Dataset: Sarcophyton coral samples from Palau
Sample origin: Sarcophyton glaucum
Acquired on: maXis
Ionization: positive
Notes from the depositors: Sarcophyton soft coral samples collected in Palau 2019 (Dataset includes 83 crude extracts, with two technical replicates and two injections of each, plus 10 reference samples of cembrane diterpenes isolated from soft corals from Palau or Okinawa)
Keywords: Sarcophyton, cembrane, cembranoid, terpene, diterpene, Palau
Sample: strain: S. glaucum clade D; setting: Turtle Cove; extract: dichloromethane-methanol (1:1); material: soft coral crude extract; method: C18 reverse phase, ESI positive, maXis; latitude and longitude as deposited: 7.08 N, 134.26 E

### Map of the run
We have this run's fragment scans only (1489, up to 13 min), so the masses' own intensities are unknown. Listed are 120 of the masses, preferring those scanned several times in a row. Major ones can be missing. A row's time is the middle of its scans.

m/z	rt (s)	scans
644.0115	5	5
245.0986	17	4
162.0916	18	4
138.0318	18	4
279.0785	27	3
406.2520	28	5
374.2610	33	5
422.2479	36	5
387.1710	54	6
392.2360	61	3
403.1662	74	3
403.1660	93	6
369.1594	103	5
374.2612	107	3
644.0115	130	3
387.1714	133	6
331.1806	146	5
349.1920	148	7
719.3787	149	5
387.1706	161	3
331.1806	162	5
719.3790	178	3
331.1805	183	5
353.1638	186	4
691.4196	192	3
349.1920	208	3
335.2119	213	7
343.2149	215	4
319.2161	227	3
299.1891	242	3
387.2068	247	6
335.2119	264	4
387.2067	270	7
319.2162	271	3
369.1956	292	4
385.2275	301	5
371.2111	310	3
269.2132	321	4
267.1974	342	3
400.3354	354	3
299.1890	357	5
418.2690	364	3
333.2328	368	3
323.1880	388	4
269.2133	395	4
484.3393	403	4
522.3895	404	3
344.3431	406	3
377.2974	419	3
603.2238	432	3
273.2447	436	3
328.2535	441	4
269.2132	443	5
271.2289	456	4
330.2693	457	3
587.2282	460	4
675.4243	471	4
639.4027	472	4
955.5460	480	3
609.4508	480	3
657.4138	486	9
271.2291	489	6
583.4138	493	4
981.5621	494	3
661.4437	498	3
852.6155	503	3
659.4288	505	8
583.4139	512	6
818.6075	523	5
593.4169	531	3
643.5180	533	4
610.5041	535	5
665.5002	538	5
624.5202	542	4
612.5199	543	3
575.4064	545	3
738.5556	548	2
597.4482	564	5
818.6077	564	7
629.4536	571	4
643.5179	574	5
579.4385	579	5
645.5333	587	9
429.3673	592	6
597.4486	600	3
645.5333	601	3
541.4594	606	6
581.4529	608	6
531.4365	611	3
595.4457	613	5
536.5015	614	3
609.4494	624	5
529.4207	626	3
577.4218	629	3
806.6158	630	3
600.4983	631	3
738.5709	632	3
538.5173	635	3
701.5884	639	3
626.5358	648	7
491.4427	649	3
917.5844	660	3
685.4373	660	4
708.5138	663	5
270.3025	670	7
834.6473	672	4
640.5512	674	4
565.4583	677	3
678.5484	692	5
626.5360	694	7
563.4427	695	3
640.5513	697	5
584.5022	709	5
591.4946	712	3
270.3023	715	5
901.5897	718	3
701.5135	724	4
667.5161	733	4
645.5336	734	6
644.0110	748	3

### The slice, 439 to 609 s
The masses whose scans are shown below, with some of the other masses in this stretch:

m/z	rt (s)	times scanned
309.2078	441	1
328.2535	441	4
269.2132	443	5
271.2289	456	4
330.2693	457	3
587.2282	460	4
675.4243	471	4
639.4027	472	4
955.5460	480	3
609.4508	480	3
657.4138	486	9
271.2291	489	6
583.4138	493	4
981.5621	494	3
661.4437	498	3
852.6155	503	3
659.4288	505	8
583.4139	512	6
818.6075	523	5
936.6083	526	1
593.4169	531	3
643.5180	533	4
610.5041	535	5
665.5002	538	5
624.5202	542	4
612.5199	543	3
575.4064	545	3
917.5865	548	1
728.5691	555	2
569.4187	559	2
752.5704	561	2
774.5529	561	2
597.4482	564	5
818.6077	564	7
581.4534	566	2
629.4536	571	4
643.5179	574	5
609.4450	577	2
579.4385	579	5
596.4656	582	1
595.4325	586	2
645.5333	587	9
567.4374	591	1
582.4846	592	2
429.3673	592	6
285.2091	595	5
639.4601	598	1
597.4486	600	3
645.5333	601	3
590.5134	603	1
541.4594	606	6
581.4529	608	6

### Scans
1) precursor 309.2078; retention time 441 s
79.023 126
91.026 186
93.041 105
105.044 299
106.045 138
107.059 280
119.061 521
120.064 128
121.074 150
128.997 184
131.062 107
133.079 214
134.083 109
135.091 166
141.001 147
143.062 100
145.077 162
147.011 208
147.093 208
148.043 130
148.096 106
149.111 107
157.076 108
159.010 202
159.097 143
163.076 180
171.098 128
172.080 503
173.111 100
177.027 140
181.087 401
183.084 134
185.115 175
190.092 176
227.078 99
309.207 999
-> Low-mass fragments fit 135.091 C8H11N2+, 119.061 C7H7N2+. No formula scored well. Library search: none.

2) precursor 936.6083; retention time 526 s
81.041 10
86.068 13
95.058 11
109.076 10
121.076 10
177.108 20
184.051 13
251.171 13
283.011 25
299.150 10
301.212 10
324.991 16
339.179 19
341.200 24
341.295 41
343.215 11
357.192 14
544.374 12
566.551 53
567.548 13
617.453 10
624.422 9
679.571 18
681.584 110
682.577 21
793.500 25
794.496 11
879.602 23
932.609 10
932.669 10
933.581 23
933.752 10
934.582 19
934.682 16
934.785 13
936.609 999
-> Low-mass fragments fit 109.076 C6H9N2+. No formula scored well. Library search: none.

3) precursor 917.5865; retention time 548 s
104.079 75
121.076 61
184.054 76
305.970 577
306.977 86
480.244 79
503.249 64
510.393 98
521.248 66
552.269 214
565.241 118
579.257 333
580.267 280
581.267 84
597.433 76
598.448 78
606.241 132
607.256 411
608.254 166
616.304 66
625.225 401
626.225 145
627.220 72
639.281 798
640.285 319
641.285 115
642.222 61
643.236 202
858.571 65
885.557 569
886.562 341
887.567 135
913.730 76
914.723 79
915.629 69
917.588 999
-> Precursor loses CH4O to 885.557. No formula scored well. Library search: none.

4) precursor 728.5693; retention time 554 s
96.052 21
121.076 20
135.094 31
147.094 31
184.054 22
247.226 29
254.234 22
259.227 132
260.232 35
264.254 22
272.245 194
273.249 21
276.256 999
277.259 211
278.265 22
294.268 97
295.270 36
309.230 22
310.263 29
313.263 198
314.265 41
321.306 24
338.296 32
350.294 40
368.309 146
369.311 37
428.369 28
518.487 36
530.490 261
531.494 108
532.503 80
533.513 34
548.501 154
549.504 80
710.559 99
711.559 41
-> Tentative composition C41H78NO9+. A better scan would help confirm this.

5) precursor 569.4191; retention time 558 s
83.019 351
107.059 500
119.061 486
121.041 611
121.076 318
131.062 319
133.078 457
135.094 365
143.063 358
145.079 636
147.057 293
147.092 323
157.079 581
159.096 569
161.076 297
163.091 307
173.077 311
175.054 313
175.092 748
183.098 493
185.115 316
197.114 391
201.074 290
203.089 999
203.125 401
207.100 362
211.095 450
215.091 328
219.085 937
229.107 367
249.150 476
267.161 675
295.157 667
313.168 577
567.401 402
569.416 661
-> Low-mass fragments fit 147.092 C9H11N2+, 119.061 C7H7N2+. No formula scored well. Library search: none.

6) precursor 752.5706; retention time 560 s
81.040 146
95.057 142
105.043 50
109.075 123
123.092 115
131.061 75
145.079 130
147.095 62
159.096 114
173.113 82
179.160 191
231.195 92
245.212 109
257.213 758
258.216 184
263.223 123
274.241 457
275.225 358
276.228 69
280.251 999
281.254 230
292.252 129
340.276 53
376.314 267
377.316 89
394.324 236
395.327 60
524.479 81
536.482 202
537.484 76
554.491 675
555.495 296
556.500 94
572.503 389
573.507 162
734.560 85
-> Tentative composition C43H78NO9+. This ion alone may not settle the call.

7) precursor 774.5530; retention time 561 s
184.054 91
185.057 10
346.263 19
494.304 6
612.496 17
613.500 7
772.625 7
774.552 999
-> Tentative composition C43H77NNaO9+. A better scan would help confirm this.

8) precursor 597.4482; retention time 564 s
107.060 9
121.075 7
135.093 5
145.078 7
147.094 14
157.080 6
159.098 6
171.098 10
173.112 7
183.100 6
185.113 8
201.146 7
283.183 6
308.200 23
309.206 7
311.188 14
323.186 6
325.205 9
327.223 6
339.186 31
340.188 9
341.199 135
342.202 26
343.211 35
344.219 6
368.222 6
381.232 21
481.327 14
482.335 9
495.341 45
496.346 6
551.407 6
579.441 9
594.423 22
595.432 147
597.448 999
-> Formula candidates: C33H61N2O7+ 0.79. The first would be C33H60N2O7 as [M+H]+. Under C33H61N2O7+: fragments: 495.341 C27H47N2O6+, 481.327 C26H45N2O6+, 343.211 C18H31O6+, 308.200 C21H26NO+, 107.060 C6H7N2+. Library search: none.

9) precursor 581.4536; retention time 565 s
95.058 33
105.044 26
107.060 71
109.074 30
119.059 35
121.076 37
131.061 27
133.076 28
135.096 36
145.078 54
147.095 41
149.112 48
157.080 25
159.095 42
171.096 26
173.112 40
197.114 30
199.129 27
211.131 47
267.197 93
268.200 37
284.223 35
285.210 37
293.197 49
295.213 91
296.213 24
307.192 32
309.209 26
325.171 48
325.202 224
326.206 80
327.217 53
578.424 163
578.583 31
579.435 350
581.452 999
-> Low-mass fragments fit 107.060 C6H7N2+, 105.044 C6H5N2+. No formula scored well. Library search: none.

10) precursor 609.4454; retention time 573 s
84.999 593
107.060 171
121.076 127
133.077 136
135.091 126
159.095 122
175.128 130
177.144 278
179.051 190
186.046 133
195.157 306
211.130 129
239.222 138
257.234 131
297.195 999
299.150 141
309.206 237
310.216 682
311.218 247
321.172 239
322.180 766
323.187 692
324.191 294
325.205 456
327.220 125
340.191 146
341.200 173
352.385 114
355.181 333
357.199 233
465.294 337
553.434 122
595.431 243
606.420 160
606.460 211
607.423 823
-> Low-mass fragments fit 135.091 C8H11N2+, 107.060 C6H7N2+. No formula scored well. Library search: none.

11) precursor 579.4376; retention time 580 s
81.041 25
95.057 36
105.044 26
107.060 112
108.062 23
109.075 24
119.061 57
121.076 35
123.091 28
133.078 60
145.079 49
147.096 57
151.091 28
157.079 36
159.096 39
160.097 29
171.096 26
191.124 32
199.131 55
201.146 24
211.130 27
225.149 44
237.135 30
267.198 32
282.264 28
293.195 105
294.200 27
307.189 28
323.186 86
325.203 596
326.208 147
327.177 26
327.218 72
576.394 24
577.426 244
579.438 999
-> Low-mass fragments fit 119.061 C7H7N2+. No formula scored well. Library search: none.

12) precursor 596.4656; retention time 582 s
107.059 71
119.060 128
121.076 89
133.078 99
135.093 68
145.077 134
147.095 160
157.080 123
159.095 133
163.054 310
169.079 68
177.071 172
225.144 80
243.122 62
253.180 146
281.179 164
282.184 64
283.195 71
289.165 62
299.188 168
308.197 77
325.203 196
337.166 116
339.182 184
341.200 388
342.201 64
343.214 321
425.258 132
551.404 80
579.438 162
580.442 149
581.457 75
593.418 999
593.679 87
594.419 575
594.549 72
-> Precursor loses NH3 to 579.438. Low-mass fragments fit 119.060 C7H7N2+. No formula scored well. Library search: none.

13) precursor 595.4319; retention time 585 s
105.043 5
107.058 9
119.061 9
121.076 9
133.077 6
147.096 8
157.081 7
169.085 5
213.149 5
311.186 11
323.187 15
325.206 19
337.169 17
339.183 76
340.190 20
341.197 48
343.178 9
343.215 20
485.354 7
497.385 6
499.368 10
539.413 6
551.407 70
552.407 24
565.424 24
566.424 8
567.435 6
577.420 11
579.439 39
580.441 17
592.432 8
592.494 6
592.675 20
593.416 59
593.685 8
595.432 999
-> Precursor loses H2O to 577.420. Low-mass fragments fit 119.061 C7H7N2+. No formula scored well. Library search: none.

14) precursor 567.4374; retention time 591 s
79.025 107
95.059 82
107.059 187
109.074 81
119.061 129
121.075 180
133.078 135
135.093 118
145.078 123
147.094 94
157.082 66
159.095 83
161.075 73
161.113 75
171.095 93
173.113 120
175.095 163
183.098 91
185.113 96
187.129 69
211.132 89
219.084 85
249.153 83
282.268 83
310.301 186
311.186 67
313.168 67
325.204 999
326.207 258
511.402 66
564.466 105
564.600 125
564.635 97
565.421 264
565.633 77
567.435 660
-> Low-mass fragments fit 119.061 C7H7N2+. No formula scored well. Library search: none.

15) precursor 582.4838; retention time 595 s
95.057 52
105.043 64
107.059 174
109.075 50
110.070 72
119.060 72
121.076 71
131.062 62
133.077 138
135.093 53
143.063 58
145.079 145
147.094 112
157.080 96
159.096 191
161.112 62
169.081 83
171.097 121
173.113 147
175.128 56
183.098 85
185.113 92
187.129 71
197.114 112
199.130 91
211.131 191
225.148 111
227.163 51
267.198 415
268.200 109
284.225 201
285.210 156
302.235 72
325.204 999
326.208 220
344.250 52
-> Low-mass fragments fit 119.060 C7H7N2+. No formula scored well. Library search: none.

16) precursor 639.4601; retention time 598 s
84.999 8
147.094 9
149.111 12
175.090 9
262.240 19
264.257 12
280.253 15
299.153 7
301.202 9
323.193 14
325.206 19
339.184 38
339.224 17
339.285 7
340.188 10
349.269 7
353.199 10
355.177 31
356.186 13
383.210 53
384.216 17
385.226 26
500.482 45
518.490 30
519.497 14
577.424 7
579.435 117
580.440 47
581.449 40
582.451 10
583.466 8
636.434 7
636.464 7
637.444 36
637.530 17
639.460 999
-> Tentative composition C38H64NaO6+.

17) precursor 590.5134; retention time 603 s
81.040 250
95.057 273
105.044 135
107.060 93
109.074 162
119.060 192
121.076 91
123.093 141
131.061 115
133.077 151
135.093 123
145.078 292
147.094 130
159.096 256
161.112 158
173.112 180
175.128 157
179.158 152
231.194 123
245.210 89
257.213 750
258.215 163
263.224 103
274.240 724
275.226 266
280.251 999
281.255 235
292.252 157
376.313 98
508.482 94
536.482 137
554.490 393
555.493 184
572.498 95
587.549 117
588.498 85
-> Precursor loses 2 H2O to 554.490, 3 H2O to 536.482. Low-mass fragments fit 119.060 C7H7N2+. No formula scored well. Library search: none.

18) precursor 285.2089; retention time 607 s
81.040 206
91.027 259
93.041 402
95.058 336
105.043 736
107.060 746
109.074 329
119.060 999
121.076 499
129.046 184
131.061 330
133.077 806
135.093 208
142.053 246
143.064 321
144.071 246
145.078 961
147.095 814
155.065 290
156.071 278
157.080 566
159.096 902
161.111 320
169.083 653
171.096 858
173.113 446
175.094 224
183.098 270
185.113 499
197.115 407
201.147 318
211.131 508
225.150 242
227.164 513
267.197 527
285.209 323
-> Precursor loses H2O to 267.197. Low-mass fragments fit 119.060 C7H7N2+. No formula scored well. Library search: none.

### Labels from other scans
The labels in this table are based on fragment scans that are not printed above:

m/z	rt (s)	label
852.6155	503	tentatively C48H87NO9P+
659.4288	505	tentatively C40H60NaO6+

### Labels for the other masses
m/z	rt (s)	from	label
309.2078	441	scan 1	unassigned
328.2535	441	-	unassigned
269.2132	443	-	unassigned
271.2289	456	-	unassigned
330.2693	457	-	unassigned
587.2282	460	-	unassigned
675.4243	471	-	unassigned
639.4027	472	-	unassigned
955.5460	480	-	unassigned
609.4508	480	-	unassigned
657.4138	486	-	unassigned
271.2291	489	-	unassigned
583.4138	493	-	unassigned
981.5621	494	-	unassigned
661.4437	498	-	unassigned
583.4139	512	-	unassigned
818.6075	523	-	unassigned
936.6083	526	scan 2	unassigned
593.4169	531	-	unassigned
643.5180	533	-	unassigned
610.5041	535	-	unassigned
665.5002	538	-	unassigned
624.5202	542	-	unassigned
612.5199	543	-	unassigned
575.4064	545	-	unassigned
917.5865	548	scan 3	unassigned
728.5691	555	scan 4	tentatively C41H78NO9+
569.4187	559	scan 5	unassigned
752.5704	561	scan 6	tentatively C43H78NO9+
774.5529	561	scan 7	tentatively C43H77NNaO9+
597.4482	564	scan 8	unassigned
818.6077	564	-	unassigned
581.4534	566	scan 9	unassigned
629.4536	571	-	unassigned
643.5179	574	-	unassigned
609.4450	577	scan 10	unassigned
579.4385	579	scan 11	unassigned
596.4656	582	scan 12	unassigned
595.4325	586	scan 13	unassigned
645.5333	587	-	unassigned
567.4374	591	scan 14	unassigned
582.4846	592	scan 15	unassigned
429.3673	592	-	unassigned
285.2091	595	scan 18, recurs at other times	unassigned (perhaps background, or a peak's tail)
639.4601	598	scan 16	tentatively C38H64NaO6+
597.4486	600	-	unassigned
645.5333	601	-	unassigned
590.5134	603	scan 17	unassigned
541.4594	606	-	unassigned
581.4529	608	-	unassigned